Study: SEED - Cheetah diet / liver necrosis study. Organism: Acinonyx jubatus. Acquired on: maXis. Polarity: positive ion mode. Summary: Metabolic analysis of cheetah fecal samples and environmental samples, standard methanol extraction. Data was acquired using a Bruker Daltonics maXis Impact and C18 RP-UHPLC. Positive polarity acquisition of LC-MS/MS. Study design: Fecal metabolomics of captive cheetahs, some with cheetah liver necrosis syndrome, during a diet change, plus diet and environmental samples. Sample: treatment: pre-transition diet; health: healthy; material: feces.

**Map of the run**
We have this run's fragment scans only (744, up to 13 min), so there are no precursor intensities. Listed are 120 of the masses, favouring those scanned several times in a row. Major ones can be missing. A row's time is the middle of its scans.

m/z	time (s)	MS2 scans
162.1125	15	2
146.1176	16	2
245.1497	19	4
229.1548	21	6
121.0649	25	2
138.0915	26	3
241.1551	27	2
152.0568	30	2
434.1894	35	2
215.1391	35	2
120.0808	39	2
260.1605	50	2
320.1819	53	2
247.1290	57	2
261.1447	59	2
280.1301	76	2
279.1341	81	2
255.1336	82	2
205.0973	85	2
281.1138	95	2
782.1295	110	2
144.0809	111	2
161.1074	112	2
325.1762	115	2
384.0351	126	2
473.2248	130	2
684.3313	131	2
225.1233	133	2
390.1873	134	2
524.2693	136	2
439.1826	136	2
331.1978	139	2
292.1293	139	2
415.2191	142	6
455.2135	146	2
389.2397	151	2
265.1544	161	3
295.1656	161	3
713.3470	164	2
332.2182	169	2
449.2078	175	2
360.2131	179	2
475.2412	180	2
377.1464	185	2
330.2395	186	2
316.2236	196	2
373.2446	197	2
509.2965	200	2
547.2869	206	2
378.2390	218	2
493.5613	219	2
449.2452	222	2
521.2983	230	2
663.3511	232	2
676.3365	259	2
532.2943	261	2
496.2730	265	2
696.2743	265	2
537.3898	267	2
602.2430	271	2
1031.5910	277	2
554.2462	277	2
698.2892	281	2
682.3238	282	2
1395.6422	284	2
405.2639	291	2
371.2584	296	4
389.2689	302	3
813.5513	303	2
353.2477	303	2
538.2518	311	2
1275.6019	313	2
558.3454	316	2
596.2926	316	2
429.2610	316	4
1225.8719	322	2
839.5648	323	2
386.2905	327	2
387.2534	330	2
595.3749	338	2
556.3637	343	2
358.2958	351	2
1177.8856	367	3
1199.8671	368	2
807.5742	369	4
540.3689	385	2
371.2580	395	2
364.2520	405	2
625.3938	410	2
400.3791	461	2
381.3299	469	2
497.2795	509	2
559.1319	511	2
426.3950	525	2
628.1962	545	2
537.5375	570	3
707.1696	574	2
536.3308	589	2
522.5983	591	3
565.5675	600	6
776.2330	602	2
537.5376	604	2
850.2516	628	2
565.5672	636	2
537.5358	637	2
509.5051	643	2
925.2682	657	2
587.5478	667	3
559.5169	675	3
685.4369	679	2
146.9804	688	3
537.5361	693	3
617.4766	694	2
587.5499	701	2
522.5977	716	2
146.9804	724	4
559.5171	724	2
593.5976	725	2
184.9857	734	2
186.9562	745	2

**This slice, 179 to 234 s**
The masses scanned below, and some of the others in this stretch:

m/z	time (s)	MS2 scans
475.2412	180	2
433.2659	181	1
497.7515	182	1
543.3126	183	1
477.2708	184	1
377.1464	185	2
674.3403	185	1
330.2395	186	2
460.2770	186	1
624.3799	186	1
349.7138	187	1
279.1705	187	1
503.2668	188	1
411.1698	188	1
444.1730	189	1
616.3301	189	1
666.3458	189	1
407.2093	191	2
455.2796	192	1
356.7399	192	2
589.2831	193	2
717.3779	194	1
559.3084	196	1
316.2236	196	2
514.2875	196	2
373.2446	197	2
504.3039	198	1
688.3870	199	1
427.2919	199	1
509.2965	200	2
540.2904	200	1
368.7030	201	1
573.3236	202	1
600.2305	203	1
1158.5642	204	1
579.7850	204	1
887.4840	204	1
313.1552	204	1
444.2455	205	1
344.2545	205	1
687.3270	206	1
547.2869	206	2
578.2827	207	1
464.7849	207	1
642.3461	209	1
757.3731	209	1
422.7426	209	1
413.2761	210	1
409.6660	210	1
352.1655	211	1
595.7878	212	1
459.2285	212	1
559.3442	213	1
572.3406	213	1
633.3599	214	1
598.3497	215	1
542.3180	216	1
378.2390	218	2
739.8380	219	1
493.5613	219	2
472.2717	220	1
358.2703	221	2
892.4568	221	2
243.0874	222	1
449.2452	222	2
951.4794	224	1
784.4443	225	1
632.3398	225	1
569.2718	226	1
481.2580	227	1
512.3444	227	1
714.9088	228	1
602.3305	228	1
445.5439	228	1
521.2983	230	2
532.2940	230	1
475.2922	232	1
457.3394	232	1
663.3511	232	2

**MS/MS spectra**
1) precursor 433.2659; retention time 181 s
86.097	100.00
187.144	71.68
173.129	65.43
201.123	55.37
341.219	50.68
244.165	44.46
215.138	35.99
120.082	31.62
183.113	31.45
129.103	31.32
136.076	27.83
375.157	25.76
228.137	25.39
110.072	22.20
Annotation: Ion formula probably C19H37N4O7+.

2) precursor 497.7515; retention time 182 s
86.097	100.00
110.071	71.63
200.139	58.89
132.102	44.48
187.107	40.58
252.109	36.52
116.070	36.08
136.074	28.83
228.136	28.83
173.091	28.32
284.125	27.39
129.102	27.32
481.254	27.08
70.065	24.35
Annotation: By mass alone: 132.102 C6H14NO2+, 129.102 C6H13N2O+, 86.097 C5H12N+, 70.065 C4H8N+. Often a marker: 86.097 (leucine or isoleucine immonium), 70.065 (proline immonium); isomers are possible. No formula scored well. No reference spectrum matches.

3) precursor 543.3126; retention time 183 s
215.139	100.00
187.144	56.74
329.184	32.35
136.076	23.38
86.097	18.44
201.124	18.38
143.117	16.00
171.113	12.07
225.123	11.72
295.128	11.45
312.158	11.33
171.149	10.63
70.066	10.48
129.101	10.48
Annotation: Ion formula probably C24H43N6O8+. A better scan would help confirm this.

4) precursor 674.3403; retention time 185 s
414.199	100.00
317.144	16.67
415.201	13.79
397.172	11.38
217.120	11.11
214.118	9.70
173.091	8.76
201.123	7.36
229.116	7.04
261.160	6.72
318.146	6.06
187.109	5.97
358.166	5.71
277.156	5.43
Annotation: Ion formula probably C33H48N5O10+.
Possible structures for C33H47N5O10 [M+H]+ (probability): CC(C)CC(NC(=O)C(Cc1ccccc1)NC(=O)COCC(CO)NC(=O)C(N)Cc1ccc(O)cc1)C(=O)NC(C(=O)O)C(C)O: 15%; none of these: 85%

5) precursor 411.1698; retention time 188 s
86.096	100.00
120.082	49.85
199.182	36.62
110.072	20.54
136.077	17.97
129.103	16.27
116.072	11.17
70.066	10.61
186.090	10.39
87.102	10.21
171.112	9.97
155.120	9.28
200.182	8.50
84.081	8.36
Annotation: Tentatively Phe-Asn-Met, CSCCC(NC(=O)C(CC(N)=O)NC(=O)C(N)Cc1ccccc1)C(=O)O or a related isomer (C18H26N4O5S, [M+H]+). A better scan would help confirm this.

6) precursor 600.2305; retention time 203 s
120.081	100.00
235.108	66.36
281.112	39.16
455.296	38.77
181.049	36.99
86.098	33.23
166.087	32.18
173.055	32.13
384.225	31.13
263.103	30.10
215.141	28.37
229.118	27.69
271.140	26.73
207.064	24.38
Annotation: Ion formula probably C28H34N5O10+.
Possible structures for C28H33N5O10 [M+H]+ (probability): NC(Cc1ccccc1)C(=O)NC(CC(=O)O)C(=O)NCC(=O)NC(CC(=O)O)C(=O)NC(Cc1ccccc1)C(=O)O (in silico): 12%; NC(Cc1ccccc1)C(=O)NCC(=O)NC(CC(=O)O)C(=O)NC(CC(=O)O)C(=O)NC(Cc1ccccc1)C(=O)O (in silico): 4%; none of these: 84%

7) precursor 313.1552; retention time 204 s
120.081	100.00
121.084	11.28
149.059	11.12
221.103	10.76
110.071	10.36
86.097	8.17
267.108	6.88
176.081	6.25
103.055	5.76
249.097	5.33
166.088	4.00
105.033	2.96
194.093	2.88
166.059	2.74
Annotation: Likely Phe-Phe, NC(Cc1ccccc1)C(=O)NC(Cc1ccccc1)C(=O)O or a close isomer (C18H20N2O3, [M+H]+). Class: Carboxylic acids and derivatives.

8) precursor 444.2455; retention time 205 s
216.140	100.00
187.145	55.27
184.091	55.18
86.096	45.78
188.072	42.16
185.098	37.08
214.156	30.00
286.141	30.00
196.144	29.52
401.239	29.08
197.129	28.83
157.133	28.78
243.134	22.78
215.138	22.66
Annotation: Losses from the precursor: HNCO to 401.239. By mass alone: 157.133 C8H17N2O+, 86.096 C5H12N+. Often a marker: 86.096 (leucine or isoleucine immonium); isomers are possible. No formula scored well. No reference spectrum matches.

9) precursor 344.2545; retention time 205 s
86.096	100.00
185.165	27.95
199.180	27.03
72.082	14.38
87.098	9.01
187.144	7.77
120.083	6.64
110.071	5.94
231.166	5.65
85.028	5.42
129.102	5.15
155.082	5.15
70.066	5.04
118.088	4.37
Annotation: Tentatively Leu-Ile-Val, CCC(C)C(NC(=O)C(N)CC(C)C)C(=O)NC(C(=O)O)C(C)C or a related isomer (C17H33N3O4, [M+H]+).

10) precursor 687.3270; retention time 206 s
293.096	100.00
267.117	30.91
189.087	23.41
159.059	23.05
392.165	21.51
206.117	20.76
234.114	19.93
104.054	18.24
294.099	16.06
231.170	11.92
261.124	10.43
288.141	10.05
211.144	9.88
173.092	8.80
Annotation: By mass alone: 173.092 C7H13N2O3+. No formula scored well. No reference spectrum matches.

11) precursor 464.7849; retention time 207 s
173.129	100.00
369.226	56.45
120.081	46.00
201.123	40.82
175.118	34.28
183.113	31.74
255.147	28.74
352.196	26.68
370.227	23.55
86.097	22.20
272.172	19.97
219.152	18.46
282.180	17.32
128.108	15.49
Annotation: By mass alone: 173.129 C8H17N2O2+, 128.108 C7H14NO+, 120.081 C8H10N+, 86.097 C5H12N+. Often a marker: 120.081 (phenylalanine immonium), 86.097 (leucine or isoleucine immonium); isomers are possible. No formula scored well. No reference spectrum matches.

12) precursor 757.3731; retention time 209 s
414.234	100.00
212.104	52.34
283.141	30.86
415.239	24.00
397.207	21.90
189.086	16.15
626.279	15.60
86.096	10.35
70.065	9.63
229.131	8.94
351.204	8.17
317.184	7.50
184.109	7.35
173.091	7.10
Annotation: By mass alone: 86.096 C5H12N+, 70.065 C4H8N+. No formula scored well. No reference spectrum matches.

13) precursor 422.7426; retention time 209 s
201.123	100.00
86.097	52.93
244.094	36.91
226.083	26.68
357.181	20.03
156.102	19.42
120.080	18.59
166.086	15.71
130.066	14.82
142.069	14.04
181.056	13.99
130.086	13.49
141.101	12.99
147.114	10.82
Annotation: By mass alone: 156.102 C8H14NO2+, 130.086 C6H12NO2+, 120.080 C8H10N+, 86.097 C5H12N+. Often a marker: 120.080 (phenylalanine immonium), 86.097 (leucine or isoleucine immonium); isomers are possible. No formula scored well. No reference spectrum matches.

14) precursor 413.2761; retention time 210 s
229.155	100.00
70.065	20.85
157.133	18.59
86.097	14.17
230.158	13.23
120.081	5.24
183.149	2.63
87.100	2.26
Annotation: Likely formula C20H36N4O5 ([M+H]+, ion C20H37N4O5+).

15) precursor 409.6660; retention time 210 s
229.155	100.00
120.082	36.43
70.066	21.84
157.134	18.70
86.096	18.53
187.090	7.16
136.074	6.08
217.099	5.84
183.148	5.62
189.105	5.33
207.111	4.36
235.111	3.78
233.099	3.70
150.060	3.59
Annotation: By mass alone: 157.134 C8H17N2O+, 86.096 C5H12N+. Often a marker: 86.096 (leucine or isoleucine immonium); isomers are possible. No formula scored well. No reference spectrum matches.

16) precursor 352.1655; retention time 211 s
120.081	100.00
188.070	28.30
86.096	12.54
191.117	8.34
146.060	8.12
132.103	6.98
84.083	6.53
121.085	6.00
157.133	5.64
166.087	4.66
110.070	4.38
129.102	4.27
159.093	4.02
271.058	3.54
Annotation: Likely H-phe-trp-oh, NC(Cc1ccccc1)C(=O)NC(Cc1c[nH]c2ccccc12)C(=O)O or a close isomer (C20H21N3O3, [M+H]+).

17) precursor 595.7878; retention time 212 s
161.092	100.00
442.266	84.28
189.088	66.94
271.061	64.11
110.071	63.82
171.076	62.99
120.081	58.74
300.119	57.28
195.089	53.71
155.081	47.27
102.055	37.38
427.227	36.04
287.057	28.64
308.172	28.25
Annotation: By mass alone: 171.076 C7H11N2O3+, 161.092 C6H13N2O3+, 155.081 C7H11N2O2+, 120.081 C8H10N+, 110.071 C5H8N3+. Often a marker: 120.081 (phenylalanine immonium), 110.071 (histidine immonium); isomers are possible. No formula scored well. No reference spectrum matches.

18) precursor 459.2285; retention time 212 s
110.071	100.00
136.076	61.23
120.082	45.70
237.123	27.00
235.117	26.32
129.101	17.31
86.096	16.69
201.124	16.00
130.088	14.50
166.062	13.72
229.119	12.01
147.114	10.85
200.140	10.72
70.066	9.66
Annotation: By mass alone: 110.071 C5H8N3+, 86.096 C5H12N+, 70.066 C4H8N+. Often a marker: 110.071 (histidine immonium), 86.096 (leucine or isoleucine immonium); isomers are possible. No formula scored well. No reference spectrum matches.

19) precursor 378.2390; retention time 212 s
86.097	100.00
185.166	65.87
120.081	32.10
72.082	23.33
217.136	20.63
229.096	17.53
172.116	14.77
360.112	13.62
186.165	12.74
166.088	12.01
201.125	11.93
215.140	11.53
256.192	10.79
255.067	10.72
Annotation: Likely formula C20H31N3O4 ([M+H]+, ion C20H32N3O4+). A better scan would help confirm this.
Possible structures for C20H31N3O4 [M+H]+ (probability): Phe-Val-Ile, CCC(C)C(NC(=O)C(NC(=O)C(N)Cc1ccccc1)C(C)C)C(=O)O: 5%; Phe-Leu-Val, CC(C)CC(NC(=O)C(N)Cc1ccccc1)C(=O)NC(C(=O)O)C(C)C: 4%; Phe-Ile-Val, CCC(C)C(NC(=O)C(N)Cc1ccccc1)C(=O)NC(C(=O)O)C(C)C: 4%; none of these: 87%

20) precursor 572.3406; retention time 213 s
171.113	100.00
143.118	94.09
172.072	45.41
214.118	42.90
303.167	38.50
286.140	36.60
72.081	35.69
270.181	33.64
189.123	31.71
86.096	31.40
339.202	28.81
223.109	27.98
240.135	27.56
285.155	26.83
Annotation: Likely formula C25H45N7O8 ([M+H]+, ion C25H46N7O8+). Class: Carboxylic acids and derivatives.

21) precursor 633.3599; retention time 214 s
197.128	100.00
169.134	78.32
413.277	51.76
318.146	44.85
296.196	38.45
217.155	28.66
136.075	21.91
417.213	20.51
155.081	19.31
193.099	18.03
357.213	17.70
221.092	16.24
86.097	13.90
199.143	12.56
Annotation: Likely formula C31H48N6O8 ([M+H]+, ion C31H49N6O8+). Class: Polypeptides.
Possible structures for C31H48N6O8 [M+H]+ (probability): CC(C)C(NC(=O)C(NC(=O)C(NC(=O)C1CCCN1C(=O)C(Cc1ccc(O)cc1)NC(=O)CN)C(C)C)C(C)C)C(=O)O (in silico): 22%; none of these: 78%

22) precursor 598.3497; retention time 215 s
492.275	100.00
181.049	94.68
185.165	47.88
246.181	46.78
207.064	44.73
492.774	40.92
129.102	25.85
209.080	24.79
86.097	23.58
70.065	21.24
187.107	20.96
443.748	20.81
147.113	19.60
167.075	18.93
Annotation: By mass alone: 86.097 C5H12N+, 70.065 C4H8N+. Often a marker: 86.097 (leucine or isoleucine immonium), 70.065 (proline immonium); isomers are possible. No formula scored well. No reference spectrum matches.

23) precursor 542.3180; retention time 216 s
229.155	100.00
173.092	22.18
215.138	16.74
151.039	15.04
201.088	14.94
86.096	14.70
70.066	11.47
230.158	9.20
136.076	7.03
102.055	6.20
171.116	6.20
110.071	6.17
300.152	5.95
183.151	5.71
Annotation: Ion formula probably C25H44N5O8+. Another ion of the same compound would help confirm this.

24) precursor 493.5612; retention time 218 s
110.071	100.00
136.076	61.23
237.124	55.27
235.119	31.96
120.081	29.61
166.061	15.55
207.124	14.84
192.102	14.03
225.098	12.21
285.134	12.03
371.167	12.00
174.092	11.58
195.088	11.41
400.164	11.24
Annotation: By mass alone: 136.076 C8H10NO+, 120.081 C8H10N+, 110.071 C5H8N3+. Often a marker: 136.076 (tyrosine immonium), 120.081 (phenylalanine immonium), 110.071 (histidine immonium); isomers are possible. No formula scored well. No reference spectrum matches.

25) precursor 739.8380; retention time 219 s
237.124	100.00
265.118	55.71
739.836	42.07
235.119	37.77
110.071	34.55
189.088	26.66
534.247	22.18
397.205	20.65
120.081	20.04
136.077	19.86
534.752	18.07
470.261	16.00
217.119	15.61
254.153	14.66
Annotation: By mass alone: 120.081 C8H10N+, 110.071 C5H8N3+. Often a marker: 120.081 (phenylalanine immonium), 110.071 (histidine immonium); isomers are possible. No formula scored well. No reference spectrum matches.

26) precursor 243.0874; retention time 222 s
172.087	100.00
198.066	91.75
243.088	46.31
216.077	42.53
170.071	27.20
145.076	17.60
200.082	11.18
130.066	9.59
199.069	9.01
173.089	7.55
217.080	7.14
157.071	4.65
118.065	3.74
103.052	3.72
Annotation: [M+H]+ of lumichrome (C12H10N4O2); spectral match. Cc1cc2nc3[nH]c(=O)[nH]c(=O)c3nc2cc1C Isomers are not excluded. Compound class: Organoheterocyclic compounds / Pteridines and derivatives.

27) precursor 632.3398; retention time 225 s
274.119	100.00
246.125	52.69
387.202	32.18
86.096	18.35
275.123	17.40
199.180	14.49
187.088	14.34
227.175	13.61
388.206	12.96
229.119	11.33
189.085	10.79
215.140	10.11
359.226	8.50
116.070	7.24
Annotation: Tentatively CCC(C)C(NC(=O)C(CC(C)C)NC(=O)C(Cc1c[nH]c2ccccc12)NC(=O)C(N)CO)C(=O)NC(CC(N)=O)C(=O)O or a related isomer (C30H45N7O8, [M+H]+).
Possible structures for C30H45N7O8 [M+H]+ (probability): CCC(C)C(NC(=O)C(CC(C)C)NC(=O)C(Cc1c[nH]c2ccccc12)NC(=O)C(N)CO)C(=O)NC(CC(N)=O)C(=O)O: 13%; CC(C)CC(NC(=O)C(CC(C)C)NC(=O)C(Cc1c[nH]c2ccccc12)NC(=O)C(N)CO)C(=O)NC(CC(N)=O)C(=O)O (in silico): 4%; none of these: 83%

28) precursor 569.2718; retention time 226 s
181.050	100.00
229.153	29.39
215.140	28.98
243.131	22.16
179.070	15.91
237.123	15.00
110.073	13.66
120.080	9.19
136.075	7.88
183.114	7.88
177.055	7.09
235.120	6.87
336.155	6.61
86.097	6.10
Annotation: By mass alone: 136.075 C8H10NO+, 86.097 C5H12N+. No formula scored well. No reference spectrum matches.

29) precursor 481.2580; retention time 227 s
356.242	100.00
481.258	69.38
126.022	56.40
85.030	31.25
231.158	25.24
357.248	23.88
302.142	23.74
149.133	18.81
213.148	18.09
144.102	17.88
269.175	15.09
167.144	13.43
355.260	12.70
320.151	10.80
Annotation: Likely formula C21H40N2O8S ([M+H]+, ion C21H41N2O8S+).

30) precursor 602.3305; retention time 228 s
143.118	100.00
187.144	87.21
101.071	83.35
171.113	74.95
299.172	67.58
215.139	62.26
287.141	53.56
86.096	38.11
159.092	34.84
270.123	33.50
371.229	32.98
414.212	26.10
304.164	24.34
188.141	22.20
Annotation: Likely formula C29H43N7O7 ([M+H]+, ion C29H44N7O7+).
Possible structures for C29H43N7O7 [M+H]+ (probability): CC(C)CC(NC(=O)CN)C(=O)NC(CCC(N)=O)C(=O)NC(Cc1c[nH]c2ccccc12)C(=O)NC(C(=O)O)C(C)C (in silico): 7%; CCC(C)C(NC(=O)CN)C(=O)NC(CCC(N)=O)C(=O)NC(Cc1c[nH]c2ccccc12)C(=O)NC(C(=O)O)C(C)C (in silico): 5%; none of these: 88%

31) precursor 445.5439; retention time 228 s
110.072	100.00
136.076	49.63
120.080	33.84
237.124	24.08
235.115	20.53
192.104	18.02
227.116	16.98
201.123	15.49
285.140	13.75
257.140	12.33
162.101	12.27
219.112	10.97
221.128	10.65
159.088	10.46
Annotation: By mass alone: 110.072 C5H8N3+. Often a marker: 110.072 (histidine immonium); isomers are possible. No formula scored well. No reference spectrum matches.

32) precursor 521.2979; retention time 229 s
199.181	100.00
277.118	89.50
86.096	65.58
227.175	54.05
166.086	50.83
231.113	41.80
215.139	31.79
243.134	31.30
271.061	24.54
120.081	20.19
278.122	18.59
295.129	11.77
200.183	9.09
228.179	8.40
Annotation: Likely formula C26H40N4O7 ([M+H]+, ion C26H41N4O7+).
Possible structures for C26H40N4O7 [M+H]+ (probability): CCC(C)C(N)C(=O)NC(C(=O)NC(CCC(=O)O)C(=O)NC(Cc1ccccc1)C(=O)O)C(C)CC (in silico): 11%; CCC(C)C(N)C(=O)NC(CC(C)C)C(=O)NC(CCC(=O)O)C(=O)NC(Cc1ccccc1)C(=O)O (in silico): 4%; CCC(C)C(NC(=O)C(N)CC(C)C)C(=O)NC(CCC(=O)O)C(=O)NC(Cc1ccccc1)C(=O)O (in silico): 4%; none of these: 81%

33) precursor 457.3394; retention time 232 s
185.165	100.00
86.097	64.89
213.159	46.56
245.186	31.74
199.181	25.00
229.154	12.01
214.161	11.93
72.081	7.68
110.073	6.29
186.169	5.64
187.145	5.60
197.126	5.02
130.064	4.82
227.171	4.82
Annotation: Likely formula C23H44N4O5 ([M+H]+, ion C23H45N4O5+).

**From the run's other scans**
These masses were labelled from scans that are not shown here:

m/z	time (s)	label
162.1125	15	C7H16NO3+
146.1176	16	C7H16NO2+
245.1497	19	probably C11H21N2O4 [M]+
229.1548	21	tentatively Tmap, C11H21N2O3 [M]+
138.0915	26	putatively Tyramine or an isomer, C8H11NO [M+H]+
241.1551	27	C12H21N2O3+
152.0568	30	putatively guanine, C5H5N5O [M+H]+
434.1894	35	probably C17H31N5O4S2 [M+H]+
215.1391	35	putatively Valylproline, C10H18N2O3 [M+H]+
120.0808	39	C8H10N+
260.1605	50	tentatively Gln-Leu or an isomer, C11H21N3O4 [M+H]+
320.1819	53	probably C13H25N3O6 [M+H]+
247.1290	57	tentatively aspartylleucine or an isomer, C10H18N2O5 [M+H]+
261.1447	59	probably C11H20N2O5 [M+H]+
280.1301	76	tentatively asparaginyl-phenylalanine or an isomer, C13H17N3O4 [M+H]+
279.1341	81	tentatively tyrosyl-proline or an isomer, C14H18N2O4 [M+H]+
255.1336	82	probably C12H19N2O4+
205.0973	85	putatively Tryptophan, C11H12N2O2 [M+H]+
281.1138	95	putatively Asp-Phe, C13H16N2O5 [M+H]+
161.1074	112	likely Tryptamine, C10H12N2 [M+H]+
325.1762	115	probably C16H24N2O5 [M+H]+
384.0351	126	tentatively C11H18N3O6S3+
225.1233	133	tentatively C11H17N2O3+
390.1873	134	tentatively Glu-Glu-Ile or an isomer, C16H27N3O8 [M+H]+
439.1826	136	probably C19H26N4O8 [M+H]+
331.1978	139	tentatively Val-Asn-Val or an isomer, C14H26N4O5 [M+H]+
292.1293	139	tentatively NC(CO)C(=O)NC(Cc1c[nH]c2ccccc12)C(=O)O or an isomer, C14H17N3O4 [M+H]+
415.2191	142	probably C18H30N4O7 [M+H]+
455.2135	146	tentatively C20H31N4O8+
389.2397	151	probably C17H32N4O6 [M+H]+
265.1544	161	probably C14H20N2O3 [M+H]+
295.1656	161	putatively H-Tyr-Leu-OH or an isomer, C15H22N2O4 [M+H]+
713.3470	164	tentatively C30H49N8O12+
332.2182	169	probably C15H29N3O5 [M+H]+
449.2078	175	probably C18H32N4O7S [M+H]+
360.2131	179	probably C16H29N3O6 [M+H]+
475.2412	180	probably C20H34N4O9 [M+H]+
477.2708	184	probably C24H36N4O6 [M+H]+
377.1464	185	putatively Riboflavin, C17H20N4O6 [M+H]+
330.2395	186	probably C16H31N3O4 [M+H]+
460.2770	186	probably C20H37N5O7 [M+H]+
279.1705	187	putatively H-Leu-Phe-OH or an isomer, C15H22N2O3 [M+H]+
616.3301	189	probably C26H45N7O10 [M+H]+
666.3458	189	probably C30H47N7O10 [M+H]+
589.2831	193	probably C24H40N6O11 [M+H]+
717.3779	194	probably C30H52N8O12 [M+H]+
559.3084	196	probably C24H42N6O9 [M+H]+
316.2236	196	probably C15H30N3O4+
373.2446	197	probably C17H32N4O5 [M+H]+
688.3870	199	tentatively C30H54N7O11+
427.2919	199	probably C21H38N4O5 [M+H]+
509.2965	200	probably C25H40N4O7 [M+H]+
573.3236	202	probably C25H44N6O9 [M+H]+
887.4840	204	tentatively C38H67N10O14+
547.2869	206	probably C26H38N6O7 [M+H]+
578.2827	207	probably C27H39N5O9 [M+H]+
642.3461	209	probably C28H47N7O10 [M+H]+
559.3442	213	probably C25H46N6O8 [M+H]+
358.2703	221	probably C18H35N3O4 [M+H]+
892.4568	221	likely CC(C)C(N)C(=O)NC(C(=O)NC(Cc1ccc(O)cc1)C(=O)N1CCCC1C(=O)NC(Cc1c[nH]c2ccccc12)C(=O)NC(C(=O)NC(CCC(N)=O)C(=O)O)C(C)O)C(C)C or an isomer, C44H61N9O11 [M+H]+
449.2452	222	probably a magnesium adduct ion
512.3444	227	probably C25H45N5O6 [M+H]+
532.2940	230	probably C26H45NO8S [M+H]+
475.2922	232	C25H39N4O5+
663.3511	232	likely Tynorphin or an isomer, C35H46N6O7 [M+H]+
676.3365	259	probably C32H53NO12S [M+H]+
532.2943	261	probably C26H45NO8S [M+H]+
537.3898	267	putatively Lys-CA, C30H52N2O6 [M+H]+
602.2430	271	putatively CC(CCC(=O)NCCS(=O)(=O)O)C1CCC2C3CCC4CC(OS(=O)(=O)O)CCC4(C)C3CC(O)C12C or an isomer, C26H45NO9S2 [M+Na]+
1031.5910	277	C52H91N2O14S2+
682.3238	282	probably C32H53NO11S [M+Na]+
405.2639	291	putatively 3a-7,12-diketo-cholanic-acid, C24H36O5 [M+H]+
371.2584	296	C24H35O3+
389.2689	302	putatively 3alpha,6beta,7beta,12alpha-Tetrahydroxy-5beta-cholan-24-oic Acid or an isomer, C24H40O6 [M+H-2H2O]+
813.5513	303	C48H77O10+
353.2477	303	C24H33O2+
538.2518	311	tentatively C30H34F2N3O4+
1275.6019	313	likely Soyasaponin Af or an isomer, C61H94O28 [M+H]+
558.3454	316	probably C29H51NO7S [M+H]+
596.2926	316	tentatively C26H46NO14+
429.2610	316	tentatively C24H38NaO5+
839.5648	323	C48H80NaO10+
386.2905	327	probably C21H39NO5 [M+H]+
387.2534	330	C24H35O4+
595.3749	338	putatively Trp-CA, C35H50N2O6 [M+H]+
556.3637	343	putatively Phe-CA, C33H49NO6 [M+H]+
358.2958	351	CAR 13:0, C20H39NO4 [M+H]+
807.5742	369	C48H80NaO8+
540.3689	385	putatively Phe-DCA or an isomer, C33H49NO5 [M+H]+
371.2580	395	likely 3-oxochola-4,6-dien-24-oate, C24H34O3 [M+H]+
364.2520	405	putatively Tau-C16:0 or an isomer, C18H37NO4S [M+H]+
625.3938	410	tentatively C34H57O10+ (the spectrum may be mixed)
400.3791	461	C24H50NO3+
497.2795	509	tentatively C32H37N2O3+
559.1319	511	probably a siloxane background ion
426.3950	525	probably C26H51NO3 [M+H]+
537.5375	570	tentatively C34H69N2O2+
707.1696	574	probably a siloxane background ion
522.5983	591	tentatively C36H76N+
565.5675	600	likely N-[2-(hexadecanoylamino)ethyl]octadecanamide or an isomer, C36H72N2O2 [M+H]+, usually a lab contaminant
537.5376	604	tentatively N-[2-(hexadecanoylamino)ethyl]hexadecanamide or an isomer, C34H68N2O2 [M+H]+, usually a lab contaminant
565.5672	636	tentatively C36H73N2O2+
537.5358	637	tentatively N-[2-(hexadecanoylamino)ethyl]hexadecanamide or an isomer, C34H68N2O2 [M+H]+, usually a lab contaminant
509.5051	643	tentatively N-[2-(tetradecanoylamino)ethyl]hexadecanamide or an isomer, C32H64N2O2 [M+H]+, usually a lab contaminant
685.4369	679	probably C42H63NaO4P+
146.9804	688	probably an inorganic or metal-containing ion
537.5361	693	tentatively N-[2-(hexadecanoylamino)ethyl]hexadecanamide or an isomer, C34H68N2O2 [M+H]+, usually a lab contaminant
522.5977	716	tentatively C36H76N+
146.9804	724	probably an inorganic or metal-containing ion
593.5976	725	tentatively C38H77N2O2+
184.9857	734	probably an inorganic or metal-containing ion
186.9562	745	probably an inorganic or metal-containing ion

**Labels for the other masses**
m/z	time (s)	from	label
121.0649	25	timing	probably [M+H-NH3]+ of the molecule that gives 138.0915 (putatively Tyramine or an isomer)
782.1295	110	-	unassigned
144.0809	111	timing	probably [M+H-NH3]+ of the molecule that gives 161.1074 (likely Tryptamine)
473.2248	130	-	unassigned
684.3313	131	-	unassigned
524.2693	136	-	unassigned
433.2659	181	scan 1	tentatively C19H37N4O7+
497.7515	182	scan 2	unassigned
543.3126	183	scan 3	tentatively C24H43N6O8+
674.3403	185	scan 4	tentatively C33H48N5O10+
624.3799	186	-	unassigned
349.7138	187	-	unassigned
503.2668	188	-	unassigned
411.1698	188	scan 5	tentatively Phe-Asn-Met or an isomer, C18H26N4O5S [M+H]+
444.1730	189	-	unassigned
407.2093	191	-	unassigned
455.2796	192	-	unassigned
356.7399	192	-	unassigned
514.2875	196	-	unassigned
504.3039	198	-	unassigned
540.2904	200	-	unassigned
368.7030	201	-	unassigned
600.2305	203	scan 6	tentatively C28H34N5O10+
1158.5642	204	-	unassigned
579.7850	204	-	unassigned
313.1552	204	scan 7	likely Phe-Phe or an isomer, C18H20N2O3 [M+H]+
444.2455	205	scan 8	unassigned
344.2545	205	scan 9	tentatively Leu-Ile-Val or an isomer, C17H33N3O4 [M+H]+
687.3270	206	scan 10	unassigned
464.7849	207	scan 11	unassigned
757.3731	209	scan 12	unassigned
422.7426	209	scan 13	unassigned
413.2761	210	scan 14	probably C20H36N4O5 [M+H]+
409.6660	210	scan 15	unassigned
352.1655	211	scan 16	likely H-phe-trp-oh or an isomer, C20H21N3O3 [M+H]+
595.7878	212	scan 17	unassigned
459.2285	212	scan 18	unassigned
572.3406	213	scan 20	probably C25H45N7O8 [M+H]+
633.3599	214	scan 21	probably C31H48N6O8 [M+H]+
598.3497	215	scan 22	unassigned
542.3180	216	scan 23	tentatively C25H44N5O8+
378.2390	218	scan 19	probably C20H31N3O4 [M+H]+
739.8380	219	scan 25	unassigned
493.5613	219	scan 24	unassigned
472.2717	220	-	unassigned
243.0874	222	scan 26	putatively lumichrome, C12H10N4O2 [M+H]+
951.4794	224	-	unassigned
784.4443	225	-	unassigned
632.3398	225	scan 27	tentatively CCC(C)C(NC(=O)C(CC(C)C)NC(=O)C(Cc1c[nH]c2ccccc12)NC(=O)C(N)CO)C(=O)NC(CC(N)=O)C(=O)O or an isomer, C30H45N7O8 [M+H]+
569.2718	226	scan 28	unassigned
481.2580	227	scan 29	probably C21H40N2O8S [M+H]+
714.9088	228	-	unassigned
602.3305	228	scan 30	probably C29H43N7O7 [M+H]+
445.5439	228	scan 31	unassigned
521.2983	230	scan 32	probably C26H40N4O7 [M+H]+
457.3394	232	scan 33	probably C23H44N4O5 [M+H]+
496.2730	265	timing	probably [M+H-2H2O]+ of the molecule that gives 532.2943 (C26H45NO8S)
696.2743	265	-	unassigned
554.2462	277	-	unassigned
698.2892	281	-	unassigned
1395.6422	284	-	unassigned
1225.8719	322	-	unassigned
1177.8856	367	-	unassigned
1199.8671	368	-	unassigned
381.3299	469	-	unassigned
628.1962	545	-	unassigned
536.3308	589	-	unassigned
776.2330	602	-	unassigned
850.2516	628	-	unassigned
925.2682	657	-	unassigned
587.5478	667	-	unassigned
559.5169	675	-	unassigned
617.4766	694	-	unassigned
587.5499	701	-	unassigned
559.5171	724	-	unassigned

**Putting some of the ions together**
- At 26 s, 2 masses probably come from one molecule, putatively Tyramine or an isomer (C8H11NO): 138.0915 [M+H]+ and 121.0649 [M+H-NH3]+.
- At 112 s, 2 masses probably come from one molecule, likely Tryptamine (C10H12N2): 161.1074 [M+H]+ and 144.0809 [M+H-NH3]+.
- At 261 s, 2 masses probably come from one molecule, C26H45NO8S: 532.2943 [M+H]+ and 496.2730 [M+H-2H2O]+.